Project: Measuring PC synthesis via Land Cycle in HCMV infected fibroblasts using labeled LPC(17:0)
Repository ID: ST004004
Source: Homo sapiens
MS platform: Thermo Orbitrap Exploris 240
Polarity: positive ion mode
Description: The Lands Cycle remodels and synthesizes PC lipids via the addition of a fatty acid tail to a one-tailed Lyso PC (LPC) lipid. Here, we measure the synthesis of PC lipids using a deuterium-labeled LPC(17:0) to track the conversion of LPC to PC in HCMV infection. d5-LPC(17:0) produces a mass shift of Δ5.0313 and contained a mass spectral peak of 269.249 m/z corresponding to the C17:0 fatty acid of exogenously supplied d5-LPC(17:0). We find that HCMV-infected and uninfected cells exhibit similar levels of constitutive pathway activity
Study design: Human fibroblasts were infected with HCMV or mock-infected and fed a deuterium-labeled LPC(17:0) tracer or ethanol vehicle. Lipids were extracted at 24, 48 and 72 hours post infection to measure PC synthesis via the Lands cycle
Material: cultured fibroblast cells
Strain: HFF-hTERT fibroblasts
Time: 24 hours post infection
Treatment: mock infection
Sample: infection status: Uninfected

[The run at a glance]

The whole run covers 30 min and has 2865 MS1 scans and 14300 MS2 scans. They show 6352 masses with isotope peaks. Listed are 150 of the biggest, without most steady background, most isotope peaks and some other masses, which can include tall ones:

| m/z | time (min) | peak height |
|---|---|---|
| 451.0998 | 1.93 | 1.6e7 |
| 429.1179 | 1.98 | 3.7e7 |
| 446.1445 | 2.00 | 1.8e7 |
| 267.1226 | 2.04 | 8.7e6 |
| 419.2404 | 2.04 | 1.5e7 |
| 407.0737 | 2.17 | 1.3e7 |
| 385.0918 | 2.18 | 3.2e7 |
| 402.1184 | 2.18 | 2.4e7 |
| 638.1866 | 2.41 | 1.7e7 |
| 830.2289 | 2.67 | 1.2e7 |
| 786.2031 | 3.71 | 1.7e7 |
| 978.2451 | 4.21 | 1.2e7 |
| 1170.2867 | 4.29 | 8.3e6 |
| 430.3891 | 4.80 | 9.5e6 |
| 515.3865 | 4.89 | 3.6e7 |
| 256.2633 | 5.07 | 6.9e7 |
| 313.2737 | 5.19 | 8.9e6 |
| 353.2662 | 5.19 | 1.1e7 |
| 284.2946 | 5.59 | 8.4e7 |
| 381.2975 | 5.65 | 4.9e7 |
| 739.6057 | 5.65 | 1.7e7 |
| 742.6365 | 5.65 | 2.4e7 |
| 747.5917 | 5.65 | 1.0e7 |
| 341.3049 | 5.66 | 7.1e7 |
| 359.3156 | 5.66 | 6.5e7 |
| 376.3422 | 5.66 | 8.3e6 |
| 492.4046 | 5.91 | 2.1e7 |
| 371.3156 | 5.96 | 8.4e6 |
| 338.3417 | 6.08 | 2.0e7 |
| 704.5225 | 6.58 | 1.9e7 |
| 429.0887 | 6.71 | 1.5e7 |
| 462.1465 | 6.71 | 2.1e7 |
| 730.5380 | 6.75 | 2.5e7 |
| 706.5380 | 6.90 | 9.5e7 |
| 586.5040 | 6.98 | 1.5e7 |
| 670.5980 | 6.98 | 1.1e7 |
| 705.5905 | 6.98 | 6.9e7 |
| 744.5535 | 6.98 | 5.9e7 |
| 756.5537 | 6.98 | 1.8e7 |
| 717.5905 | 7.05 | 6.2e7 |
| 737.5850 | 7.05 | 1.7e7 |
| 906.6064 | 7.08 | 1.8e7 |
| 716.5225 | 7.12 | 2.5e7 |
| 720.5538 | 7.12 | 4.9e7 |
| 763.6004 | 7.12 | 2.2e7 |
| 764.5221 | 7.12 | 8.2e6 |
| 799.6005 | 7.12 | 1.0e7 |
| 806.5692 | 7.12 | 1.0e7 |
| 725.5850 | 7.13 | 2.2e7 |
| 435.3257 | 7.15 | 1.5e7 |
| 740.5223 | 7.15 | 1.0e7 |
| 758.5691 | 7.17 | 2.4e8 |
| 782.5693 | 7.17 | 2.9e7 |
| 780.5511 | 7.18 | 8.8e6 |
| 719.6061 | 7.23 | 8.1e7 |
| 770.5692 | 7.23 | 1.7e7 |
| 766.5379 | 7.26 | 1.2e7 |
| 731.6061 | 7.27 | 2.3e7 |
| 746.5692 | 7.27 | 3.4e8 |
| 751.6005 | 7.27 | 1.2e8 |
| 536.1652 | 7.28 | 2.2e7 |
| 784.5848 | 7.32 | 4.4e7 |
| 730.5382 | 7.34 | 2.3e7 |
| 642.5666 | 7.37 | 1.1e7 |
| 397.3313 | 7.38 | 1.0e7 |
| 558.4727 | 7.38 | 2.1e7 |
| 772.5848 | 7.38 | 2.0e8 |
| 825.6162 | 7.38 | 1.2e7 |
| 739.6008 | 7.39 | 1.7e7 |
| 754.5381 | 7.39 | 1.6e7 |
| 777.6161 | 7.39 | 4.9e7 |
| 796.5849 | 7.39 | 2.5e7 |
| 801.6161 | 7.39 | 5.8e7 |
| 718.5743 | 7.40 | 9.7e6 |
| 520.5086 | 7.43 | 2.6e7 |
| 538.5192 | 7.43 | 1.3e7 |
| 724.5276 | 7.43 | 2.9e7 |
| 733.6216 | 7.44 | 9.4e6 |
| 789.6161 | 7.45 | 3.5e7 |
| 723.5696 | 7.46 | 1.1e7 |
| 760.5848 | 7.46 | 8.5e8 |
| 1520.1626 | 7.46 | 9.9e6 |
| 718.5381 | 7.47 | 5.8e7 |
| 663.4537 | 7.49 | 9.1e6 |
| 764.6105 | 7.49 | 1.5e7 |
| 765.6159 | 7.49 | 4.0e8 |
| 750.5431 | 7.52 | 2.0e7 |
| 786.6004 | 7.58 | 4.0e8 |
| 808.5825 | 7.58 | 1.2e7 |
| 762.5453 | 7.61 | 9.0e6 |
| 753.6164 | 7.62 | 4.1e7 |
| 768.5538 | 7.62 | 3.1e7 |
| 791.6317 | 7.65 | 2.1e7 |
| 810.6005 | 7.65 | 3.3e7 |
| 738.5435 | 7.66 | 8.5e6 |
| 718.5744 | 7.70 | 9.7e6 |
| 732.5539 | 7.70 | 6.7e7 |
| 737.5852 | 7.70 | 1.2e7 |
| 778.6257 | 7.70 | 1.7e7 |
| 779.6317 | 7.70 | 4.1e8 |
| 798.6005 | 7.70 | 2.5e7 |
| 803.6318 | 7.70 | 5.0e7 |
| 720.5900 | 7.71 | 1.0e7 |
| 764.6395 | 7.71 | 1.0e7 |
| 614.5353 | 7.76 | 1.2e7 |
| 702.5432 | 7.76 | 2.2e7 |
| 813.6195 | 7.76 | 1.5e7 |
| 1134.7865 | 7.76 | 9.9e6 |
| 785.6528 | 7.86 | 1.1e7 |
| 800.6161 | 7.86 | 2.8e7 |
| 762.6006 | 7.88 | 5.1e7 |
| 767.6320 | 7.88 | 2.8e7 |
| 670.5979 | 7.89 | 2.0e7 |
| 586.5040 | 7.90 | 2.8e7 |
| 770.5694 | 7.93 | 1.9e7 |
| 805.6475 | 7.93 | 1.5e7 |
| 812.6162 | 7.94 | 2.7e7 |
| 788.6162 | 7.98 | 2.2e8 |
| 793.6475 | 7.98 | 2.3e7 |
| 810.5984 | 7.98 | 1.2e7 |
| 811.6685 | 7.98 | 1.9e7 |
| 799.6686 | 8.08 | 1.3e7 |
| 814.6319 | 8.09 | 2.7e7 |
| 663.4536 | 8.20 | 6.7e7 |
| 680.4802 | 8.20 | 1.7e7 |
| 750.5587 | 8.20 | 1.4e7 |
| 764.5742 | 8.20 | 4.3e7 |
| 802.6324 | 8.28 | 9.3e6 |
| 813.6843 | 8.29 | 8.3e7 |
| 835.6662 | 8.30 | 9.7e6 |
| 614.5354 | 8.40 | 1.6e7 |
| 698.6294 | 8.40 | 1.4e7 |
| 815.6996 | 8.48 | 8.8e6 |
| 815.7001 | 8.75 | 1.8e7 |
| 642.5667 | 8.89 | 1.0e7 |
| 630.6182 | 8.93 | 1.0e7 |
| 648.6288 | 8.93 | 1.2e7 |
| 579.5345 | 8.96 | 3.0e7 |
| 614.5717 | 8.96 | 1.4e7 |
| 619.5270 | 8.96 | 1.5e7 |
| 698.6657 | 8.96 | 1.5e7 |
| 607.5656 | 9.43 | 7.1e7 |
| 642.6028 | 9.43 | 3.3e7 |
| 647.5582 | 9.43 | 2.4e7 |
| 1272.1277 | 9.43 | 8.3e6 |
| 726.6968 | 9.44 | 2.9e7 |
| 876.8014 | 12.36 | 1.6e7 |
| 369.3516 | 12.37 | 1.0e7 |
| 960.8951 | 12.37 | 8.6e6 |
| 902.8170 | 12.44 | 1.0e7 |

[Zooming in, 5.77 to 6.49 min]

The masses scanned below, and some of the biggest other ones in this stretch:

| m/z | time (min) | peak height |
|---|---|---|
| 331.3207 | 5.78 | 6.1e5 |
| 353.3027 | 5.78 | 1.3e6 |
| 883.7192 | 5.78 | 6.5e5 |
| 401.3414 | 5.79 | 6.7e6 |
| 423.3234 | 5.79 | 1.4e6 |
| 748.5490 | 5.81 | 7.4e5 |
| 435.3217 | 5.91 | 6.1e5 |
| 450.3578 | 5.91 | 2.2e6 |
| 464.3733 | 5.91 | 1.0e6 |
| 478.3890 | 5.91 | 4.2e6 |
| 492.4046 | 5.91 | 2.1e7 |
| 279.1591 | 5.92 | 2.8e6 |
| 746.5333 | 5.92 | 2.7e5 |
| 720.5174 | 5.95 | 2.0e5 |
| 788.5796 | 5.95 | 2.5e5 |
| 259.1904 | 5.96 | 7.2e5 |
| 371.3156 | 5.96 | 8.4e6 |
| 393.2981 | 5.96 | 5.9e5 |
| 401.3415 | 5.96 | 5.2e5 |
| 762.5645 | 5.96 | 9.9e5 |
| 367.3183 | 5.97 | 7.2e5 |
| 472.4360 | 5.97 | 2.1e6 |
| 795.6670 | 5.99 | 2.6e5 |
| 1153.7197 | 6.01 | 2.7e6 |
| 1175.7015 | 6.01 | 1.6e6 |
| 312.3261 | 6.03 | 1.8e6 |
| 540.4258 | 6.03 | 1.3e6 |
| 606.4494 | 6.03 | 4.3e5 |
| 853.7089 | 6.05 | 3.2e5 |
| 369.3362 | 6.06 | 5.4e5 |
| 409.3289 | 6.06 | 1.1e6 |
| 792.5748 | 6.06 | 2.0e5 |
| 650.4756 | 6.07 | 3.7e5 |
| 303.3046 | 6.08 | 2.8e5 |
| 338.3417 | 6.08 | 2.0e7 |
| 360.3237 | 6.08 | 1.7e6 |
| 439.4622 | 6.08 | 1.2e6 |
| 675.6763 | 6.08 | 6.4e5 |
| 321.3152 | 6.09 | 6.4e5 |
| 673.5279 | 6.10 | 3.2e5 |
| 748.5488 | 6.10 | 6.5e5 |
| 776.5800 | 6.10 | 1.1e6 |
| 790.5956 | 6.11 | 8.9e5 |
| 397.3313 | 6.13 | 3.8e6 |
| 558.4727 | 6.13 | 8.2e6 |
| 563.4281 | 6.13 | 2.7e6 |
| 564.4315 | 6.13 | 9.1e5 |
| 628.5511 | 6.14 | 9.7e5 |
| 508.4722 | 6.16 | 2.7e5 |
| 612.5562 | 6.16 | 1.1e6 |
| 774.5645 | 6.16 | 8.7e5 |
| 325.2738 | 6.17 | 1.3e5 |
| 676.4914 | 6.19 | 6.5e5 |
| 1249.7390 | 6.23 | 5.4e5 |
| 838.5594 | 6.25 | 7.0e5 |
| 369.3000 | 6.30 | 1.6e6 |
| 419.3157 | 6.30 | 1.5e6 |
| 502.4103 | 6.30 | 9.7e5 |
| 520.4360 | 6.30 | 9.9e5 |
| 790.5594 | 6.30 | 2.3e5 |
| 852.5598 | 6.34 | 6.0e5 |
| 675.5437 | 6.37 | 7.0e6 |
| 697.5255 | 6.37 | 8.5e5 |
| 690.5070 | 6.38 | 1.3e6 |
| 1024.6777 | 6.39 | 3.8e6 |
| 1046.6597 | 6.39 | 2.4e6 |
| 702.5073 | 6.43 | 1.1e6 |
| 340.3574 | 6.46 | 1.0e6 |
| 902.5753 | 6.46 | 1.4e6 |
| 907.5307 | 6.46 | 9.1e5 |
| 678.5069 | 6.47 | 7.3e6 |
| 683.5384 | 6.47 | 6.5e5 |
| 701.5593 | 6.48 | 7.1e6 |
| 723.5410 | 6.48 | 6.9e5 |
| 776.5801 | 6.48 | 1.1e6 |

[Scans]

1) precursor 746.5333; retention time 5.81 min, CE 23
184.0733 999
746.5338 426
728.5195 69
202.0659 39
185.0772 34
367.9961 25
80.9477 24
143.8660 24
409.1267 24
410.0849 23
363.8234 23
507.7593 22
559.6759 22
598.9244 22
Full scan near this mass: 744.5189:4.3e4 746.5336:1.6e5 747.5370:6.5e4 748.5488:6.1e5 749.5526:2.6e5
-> Likely formula C40H76NO9P ([M+H]+, ion C40H77NO9P+). Likely class: Glycerophospholipids.
Peaks: 184.0733: C5H15NO4P+; 746.5338: C40H77NO9P+ precursor

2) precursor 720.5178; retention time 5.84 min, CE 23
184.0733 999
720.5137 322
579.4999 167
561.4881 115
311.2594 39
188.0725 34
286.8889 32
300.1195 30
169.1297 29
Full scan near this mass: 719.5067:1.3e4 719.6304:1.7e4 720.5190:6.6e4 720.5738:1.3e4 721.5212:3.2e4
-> Tentative composition C38H75NO9P+. Likely class: Glycerophospholipids.
Peaks: 184.0733: C5H15NO4P+; 561.4881: C36H65O4+; 720.5137: C38H75NO9P+ precursor

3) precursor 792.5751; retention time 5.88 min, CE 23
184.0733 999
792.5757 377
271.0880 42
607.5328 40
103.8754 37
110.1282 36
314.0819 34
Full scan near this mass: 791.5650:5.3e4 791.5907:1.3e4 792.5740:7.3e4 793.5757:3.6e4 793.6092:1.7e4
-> Likely formula C42H82NO10P ([M+H]+, ion C42H83NO10P+).
Peaks: 184.0733: C5H15NO4P+; 792.5757: C42H83NO10P+ precursor

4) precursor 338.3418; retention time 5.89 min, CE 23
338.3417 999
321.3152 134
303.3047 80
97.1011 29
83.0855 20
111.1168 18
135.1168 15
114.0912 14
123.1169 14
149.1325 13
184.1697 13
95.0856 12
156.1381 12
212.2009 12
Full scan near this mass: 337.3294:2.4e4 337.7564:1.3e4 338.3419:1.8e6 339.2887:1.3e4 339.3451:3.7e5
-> Likely formula C22H43NO ([M+H]+, ion C22H44NO+). Likely class: Fatty Acyls.
Peaks: 83.0855: C6H11+; 95.0856: C7H11+; 97.1011: C7H13+; 111.1168: C8H15+; 114.0912: C6H12NO+; 123.1169: C9H15+; 135.1168: C10H15+; 149.1325: C11H17+; 156.1381: C9H18NO+; 184.1697: C11H22NO+; 212.2009: C13H26NO+; 303.3047: C22H39+ loss of H2O + NH3; 321.3152: C22H41O+ loss of NH3; 338.3417: C22H44NO+ precursor

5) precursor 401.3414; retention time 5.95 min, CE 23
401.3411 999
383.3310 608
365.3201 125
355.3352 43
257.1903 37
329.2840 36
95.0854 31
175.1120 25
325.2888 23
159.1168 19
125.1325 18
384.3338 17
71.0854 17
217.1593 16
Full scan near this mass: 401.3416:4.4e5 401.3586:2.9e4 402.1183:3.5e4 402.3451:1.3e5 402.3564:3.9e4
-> Ion formula C27H45O2+; adduct and structure open.
Peaks: 95.0854: C7H11+; 175.1120: C12H15O+; 257.1903: C18H25O+; 329.2840: C23H37O+ loss of C4H8O; 355.3352: C26H43+ loss of CH2O2; 365.3201: C27H41+ loss of 2 H2O; 383.3310: C27H43O+ loss of H2O; 401.3411: C27H45O2+ precursor

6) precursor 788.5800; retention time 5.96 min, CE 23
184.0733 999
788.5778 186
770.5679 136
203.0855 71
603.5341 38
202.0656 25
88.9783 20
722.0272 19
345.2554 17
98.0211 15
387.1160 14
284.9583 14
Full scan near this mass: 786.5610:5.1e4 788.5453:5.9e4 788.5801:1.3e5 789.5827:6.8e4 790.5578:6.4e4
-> Tentative composition C43H83NO9P+.
Peaks: 184.0733: C5H15NO4P+; 203.0855: C16H11+; 770.5679: C43H81NO8P+ loss of H2O; 788.5778: C43H83NO9P+ precursor

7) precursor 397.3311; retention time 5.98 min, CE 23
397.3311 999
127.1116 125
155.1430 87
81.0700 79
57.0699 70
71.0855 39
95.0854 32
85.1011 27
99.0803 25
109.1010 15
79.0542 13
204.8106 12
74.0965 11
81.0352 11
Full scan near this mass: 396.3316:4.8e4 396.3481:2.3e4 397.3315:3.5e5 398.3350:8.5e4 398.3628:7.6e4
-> Ion formula C24H45O4+; adduct and structure open. Possibly formed in the source.
Peaks: 57.0699: C4H9+; 71.0855: C5H11+; 79.0542: C6H7+; 81.0700: C6H9+; 85.1011: C6H13+; 95.0854: C7H11+; 99.0803: C6H11O+; 109.1010: C8H13+; 127.1116: C8H15O+; 155.1430: C10H19O+; 397.3311: C24H45O4+ precursor

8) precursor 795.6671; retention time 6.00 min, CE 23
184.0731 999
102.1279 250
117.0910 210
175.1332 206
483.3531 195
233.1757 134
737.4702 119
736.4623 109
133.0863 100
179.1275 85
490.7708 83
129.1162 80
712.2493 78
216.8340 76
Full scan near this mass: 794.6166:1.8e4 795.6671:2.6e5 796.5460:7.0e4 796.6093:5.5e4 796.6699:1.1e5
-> Unknown.

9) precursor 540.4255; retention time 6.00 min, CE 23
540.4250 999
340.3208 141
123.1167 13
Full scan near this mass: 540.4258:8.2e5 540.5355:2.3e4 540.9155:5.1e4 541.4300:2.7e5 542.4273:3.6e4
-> Likely formula C31H57NO6 ([M+H]+, ion C31H58NO6+).
Peaks: 123.1167: C9H15+; 340.3208: C21H42NO2+; 540.4250: C31H58NO6+ precursor
Candidates for C31H57NO6 [M+H]+, with the chance of each: CCCCCCCCCCCCCCCC(=O)OCCN1C(C)(C)CC(OC(=O)CCC(=O)O)CC1(C)C (in silico) (0.22); other (0.78)

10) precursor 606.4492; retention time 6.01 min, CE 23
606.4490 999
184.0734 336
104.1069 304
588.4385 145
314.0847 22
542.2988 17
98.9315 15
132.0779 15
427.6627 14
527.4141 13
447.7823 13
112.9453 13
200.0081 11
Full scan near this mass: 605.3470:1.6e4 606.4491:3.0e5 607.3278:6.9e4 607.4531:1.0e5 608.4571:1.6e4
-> lysophosphatidylcholine; LPC 24:1; C32H64NO7P; [M+H]+. Double-bond position and branching are not determined.
Peaks: 104.1069: C5H14NO+; 184.0734: C5H15NO4P+; 588.4385: C32H63NO6P+ loss of H2O; 606.4490: C32H65NO7P+ precursor

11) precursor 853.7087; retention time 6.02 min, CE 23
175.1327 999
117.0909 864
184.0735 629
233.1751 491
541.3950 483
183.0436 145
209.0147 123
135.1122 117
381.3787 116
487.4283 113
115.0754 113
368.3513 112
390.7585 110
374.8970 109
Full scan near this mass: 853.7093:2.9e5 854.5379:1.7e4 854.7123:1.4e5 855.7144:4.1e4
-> Not annotated.

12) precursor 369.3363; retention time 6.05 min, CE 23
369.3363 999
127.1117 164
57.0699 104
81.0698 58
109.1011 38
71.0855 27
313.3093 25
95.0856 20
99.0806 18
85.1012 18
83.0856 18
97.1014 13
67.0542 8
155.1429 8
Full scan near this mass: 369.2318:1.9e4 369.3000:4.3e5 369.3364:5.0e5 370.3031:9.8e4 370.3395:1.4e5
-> Ion formula C23H45O3+; adduct and structure open.
Peaks: 57.0699: C4H9+; 67.0542: C5H7+; 71.0855: C5H11+; 81.0698: C6H9+; 83.0856: C6H11+; 85.1012: C6H13+; 95.0856: C7H11+; 97.1014: C7H13+; 99.0806: C6H11O+; 109.1011: C8H13+; 127.1117: C8H15O+; 155.1429: C10H19O+; 313.3093: C20H41O2+ loss of C3H4O; 369.3363: C23H45O3+ precursor

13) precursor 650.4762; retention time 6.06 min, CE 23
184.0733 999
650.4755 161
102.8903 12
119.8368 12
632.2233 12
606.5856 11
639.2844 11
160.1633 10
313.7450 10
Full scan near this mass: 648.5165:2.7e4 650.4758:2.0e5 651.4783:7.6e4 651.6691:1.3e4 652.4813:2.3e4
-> PC 26:0, C34H68NO8P, [M+H]+; phosphatidylcholine by its class-specific fragments.
Peaks: 184.0733: C5H15NO4P+; 650.4755: C34H69NO8P+ precursor

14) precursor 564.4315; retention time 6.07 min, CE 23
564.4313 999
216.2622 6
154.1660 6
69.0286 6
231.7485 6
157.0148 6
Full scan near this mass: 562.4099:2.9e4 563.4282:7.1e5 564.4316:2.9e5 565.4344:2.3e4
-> Tentative composition C32H60NaO6+. What was isolated is the M+1 isotope of that ion.

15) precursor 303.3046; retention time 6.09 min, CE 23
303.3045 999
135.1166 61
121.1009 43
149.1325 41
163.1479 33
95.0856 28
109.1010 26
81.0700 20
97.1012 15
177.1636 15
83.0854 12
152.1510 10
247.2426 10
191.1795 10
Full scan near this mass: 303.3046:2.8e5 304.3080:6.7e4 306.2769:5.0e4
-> This mass peaks at the same time as that of scan 4, which has this ion among its fragments, so it may be a piece formed before the scan. Without that clue: Ion formula C22H39+; adduct and structure open. Possibly formed in the source.
Peaks: 81.0700: C6H9+; 83.0854: C6H11+; 95.0856: C7H11+; 97.1012: C7H13+; 109.1010: C8H13+; 121.1009: C9H13+; 135.1166: C10H15+; 149.1325: C11H17+; 163.1479: C12H19+; 177.1636: C13H21+; 191.1795: C14H23+; 247.2426: C18H31+ loss of C4H8; 303.3045: C22H39+ precursor

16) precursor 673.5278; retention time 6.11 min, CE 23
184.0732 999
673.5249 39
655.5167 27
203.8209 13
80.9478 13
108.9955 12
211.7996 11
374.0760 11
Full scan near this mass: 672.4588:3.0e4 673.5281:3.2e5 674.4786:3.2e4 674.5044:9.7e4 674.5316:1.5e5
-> sphingomyelin; SM 32:2;O2; C37H73N2O6P; [M+H]+. Sum composition; the individual chains are not resolved.
Peaks: 184.0732: C5H15NO4P+; 673.5249: C37H74N2O6P+ precursor

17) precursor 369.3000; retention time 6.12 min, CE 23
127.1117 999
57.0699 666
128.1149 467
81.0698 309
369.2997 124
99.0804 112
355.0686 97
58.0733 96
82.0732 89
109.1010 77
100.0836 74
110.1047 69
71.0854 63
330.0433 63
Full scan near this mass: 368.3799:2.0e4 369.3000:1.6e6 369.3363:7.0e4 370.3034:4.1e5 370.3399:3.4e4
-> Ion formula C22H41O4+; adduct and structure open. Possibly formed in the source.
Peaks: 57.0699: C4H9+; 71.0854: C5H11+; 81.0698: C6H9+; 99.0804: C6H11O+; 109.1010: C8H13+; 127.1117: C8H15O+; 369.2997: C22H41O4+ precursor

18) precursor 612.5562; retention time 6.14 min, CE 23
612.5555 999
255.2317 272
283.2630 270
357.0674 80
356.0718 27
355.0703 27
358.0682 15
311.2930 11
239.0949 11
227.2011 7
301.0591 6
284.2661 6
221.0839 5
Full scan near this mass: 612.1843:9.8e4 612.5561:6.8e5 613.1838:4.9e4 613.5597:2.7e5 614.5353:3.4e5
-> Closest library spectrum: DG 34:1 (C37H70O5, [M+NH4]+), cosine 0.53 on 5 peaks; too weak to name it. Formula candidates: C37H74NO5+, score 0.92. Under C37H74NO5+: peaks explained: 283.2630 C18H35O2+, 255.2317 C16H31O2+.

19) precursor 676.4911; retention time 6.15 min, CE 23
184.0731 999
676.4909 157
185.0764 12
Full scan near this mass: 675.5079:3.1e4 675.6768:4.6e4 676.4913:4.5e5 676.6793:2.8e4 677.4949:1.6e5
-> Likely formula C36H70NO8P ([M+H]+, ion C36H71NO8P+).
Peaks: 184.0731: C5H15NO4P+; 676.4909: C36H71NO8P+ precursor

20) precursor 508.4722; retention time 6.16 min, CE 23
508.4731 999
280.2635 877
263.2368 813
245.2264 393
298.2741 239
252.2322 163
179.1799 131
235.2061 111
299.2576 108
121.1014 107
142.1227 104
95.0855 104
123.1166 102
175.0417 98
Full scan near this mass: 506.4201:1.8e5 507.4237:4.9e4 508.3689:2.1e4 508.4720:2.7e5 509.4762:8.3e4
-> Tentative composition C32H62NO3+.
Peaks: 95.0855: C7H11+; 121.1014: C9H13+; 123.1166: C9H15+; 142.1227: C8H16NO+; 179.1799: C13H23+; 235.2061: C16H27O+; 245.2264: C18H29+; 252.2322: C16H30NO+; 263.2368: C18H31O+; 280.2635: C18H34NO+; 298.2741: C18H36NO2+; 299.2576: C18H35O3+; 508.4731: C32H62NO3+ precursor

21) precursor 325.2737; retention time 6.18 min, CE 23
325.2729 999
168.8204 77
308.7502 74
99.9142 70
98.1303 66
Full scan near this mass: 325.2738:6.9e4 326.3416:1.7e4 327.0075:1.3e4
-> Tentative composition C20H37O3+. A better scan would help confirm this.

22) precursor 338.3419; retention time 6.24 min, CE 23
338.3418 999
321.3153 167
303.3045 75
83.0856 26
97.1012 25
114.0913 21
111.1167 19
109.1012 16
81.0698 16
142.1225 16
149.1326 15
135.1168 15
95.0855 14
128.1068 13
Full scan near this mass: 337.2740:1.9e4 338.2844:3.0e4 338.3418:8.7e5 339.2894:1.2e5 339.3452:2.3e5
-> Likely formula C22H43NO ([M+H]+, ion C22H44NO+).
Peaks: 81.0698: C6H9+; 83.0856: C6H11+; 95.0855: C7H11+; 97.1012: C7H13+; 109.1012: C8H13+; 111.1167: C8H15+; 114.0913: C6H12NO+; 128.1068: C7H14NO+; 135.1168: C10H15+; 142.1225: C8H16NO+; 149.1326: C11H17+; 303.3045: C22H39+ loss of H2O + NH3; 321.3153: C22H41O+ loss of NH3; 338.3418: C22H44NO+ precursor

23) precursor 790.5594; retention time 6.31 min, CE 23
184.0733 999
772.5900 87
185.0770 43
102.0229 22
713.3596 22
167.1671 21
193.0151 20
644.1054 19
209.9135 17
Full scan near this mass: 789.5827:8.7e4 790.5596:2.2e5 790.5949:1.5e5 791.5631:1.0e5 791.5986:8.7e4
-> Likely the lipid PC 34:2;O2 (C42H80NO10P, [M+H]+).
Peaks: 184.0733: C5H15NO4P+

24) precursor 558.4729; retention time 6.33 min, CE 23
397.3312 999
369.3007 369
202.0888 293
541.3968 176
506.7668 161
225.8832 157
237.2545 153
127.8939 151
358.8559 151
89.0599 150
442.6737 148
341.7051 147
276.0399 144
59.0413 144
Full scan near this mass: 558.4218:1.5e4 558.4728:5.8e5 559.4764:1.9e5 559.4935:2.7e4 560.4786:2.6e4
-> Tentative composition C32H64NO6+.

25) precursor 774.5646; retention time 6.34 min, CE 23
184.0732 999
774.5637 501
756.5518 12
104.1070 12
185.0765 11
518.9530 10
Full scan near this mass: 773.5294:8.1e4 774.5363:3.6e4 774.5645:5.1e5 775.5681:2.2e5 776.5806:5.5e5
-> Likely formula C42H80NO9P ([M+H]+, ion C42H81NO9P+).
Peaks: 184.0732: C5H15NO4P+; 774.5637: C42H81NO9P+ precursor

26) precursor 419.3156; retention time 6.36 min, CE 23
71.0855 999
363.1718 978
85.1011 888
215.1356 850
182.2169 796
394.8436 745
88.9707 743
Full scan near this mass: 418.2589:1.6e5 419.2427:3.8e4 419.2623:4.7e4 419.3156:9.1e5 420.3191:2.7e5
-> Likely formula C26H42O4 ([M+H]+, ion C26H43O4+). Much of the strong signal is not assigned to this ion.

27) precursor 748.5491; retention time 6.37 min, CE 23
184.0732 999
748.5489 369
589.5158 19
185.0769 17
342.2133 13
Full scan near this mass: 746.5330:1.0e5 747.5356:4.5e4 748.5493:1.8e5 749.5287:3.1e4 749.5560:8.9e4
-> Likely formula C40H78NO9P ([M+H]+, ion C40H79NO9P+).
Peaks: 184.0732: C5H15NO4P+; 748.5489: C40H79NO9P+ precursor

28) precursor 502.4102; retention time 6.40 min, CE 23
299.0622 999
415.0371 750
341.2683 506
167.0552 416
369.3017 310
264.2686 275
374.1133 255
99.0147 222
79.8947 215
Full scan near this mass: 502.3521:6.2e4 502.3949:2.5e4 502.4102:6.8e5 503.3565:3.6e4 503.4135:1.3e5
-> Likely siloxane background ion.

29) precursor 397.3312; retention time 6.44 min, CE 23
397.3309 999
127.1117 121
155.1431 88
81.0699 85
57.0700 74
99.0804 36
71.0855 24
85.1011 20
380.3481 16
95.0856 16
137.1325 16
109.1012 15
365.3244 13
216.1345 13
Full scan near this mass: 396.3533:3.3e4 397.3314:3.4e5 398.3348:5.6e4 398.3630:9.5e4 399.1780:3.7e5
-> Elutes with scan 24, which has this ion among its fragments, so it may be a piece formed before the scan. From this scan alone: Ion formula C24H45O4+; adduct and structure open. Likely class: Fatty Acyls.
Peaks: 57.0700: C4H9+; 71.0855: C5H11+; 81.0699: C6H9+; 85.1011: C6H13+; 95.0856: C7H11+; 99.0804: C6H11O+; 109.1012: C8H13+; 127.1117: C8H15O+; 137.1325: C10H17+; 155.1431: C10H19O+; 397.3309: C24H45O4+ precursor
Candidates for C24H46O5 [M+H-H2O]+, with the chance of each: [2-(hydroxymethyl)-2-(octanoyloxymethyl)butyl] decanoate, CCCCCCCCCC(=O)OCC(CC)(CO)COC(=O)CCCCCCC (0.18); other (0.82)

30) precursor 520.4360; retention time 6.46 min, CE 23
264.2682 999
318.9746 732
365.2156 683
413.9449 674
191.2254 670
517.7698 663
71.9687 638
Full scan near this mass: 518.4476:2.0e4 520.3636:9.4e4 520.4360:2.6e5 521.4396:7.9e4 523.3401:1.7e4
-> Tentative composition C32H58NO4+. A better scan would help confirm this. Much of the strong signal is not assigned to this ion.

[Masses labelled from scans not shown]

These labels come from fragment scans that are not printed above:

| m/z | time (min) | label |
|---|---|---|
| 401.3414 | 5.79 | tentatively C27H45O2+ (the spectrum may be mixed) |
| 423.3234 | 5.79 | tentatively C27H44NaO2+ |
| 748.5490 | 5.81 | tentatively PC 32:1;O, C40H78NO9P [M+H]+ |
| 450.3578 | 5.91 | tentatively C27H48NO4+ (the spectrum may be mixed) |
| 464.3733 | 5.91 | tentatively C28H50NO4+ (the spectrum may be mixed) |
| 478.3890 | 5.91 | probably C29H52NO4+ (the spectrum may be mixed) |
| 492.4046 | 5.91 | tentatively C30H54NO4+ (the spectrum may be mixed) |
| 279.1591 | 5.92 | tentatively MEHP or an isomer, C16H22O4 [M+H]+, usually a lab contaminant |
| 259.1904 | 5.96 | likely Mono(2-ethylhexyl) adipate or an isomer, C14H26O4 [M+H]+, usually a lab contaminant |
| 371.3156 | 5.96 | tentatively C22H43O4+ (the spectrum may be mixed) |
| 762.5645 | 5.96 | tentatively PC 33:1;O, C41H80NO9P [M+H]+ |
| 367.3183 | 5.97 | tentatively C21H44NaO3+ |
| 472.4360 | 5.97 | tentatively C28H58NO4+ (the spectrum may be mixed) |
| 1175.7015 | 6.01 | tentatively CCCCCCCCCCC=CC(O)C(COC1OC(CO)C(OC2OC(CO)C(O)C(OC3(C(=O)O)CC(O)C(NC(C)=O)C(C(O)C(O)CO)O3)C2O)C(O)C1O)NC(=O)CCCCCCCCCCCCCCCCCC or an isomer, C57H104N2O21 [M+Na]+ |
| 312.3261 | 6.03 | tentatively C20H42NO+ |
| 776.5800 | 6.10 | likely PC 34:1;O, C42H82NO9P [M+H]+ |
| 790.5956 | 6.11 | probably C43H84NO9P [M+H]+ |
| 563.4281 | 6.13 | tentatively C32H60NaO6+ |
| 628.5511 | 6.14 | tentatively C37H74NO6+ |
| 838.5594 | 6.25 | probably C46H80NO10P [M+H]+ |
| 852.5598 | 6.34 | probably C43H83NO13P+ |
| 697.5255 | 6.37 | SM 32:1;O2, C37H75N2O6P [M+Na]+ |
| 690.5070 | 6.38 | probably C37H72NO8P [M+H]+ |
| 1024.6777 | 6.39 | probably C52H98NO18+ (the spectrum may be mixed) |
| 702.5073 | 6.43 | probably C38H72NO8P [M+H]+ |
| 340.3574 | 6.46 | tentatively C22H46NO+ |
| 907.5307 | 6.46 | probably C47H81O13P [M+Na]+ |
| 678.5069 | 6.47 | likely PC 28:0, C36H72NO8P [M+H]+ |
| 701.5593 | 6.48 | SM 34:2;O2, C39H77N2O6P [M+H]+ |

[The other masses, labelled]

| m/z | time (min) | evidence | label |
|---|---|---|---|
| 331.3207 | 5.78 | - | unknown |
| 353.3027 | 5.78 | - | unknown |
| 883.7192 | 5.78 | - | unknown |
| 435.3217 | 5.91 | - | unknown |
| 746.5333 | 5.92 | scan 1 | probably C40H76NO9P [M+H]+ |
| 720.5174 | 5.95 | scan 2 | tentatively C38H75NO9P+ |
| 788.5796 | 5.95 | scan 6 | tentatively C43H83NO9P+ |
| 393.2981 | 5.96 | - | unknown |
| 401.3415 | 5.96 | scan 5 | C27H45O2+ |
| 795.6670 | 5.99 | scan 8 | unknown |
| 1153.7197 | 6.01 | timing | probably [M+H]+ of the molecule that gives 1175.7015 (C57H104N2O21) |
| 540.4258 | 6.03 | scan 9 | probably C31H57NO6 [M+H]+ |
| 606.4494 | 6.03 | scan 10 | LPC 24:1, C32H64NO7P [M+H]+ |
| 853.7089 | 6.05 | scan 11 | unknown |
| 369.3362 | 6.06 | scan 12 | C23H45O3+ |
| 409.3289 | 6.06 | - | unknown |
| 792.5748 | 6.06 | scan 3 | probably C42H82NO10P [M+H]+ |
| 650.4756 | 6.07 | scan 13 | PC 26:0, C34H68NO8P [M+H]+ |
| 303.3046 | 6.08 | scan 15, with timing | C22H39+, probably an in-source fragment of the molecule that gives 338.3417 (C22H43NO) |
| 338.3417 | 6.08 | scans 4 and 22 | probably C22H43NO [M+H]+ |
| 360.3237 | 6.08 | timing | probably [M+Na]+ of the molecule that gives 338.3417 (C22H43NO) |
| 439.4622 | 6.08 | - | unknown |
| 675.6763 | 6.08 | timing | probably [2M+H]+ of the molecule that gives 338.3417 (C22H43NO) |
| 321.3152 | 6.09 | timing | probably [M+H-NH3]+ of the molecule that gives 338.3417 (C22H43NO) |
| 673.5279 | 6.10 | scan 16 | SM 32:2;O2, C37H73N2O6P [M+H]+ |
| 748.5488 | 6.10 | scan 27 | probably C40H78NO9P [M+H]+ |
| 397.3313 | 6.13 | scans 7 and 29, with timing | C24H45O4+, probably an in-source fragment of the molecule that gives 558.4727 (tentatively C32H64NO6+) |
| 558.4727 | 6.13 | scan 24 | tentatively C32H64NO6+ |
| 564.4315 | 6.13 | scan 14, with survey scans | probably an isotope peak of 563.4281 |
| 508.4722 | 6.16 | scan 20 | tentatively C32H62NO3+ |
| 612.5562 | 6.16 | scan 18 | unknown |
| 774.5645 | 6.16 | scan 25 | probably C42H80NO9P [M+H]+ |
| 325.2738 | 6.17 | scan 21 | tentatively C20H37O3+ |
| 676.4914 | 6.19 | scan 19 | probably C36H70NO8P [M+H]+ |
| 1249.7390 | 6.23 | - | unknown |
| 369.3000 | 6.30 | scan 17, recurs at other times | C22H41O4+ (perhaps background, or a peak's tail) |
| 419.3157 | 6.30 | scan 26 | probably C26H42O4 [M+H]+ (the spectrum may be mixed) |
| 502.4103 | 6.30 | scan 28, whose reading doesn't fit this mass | unknown |
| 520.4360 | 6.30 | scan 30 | tentatively C32H58NO4+ (the spectrum may be mixed) |
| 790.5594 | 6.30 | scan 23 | likely PC 34:2;O2, C42H80NO10P [M+H]+ |
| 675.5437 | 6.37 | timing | probably [M+H]+ of the molecule that gives 697.5255 (SM 32:1;O2) |
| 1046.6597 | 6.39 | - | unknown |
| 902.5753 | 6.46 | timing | probably [M+NH4]+ of the molecule that gives 907.5307 (C47H81O13P) |
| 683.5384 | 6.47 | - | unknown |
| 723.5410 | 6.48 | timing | probably [M+Na]+ of the molecule that gives 701.5593 (SM 34:2;O2) |
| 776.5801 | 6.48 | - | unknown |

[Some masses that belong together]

- At 6.01 min, 2 masses probably come from one molecule, tentatively CCCCCCCCCCC=CC(O)C(COC1OC(CO)C(OC2OC(CO)C(O)C(OC3(C(=O)O)CC(O)C(NC(C)=O)C(C(O)C(O)CO)O3)C2O)C(O)C1O)NC(=O)CCCCCCCCCCCCCCCCCC or an isomer (C57H104N2O21): 1175.7015 [M+Na]+ and 1153.7197 [M+H]+.
- At 6.08 min, 5 masses probably come from one molecule, C22H43NO: 338.3417 [M+H]+, 360.3237 [M+Na]+, 675.6763 [2M+H]+, 321.3152 [M+H-NH3]+ and 303.3046 fragment.
- At 6.37 min, 2 masses probably come from one molecule, SM 32:1;O2 (C37H75N2O6P): 697.5255 [M+Na]+ and 675.5437 [M+H]+.
- At 6.46 min, 2 masses probably come from one molecule, C47H81O13P: 907.5307 [M+Na]+ and 902.5753 [M+NH4]+.
- At 6.48 min, 2 masses probably come from one molecule, SM 34:2;O2 (C39H77N2O6P): 701.5593 [M+H]+ and 723.5410 [M+Na]+.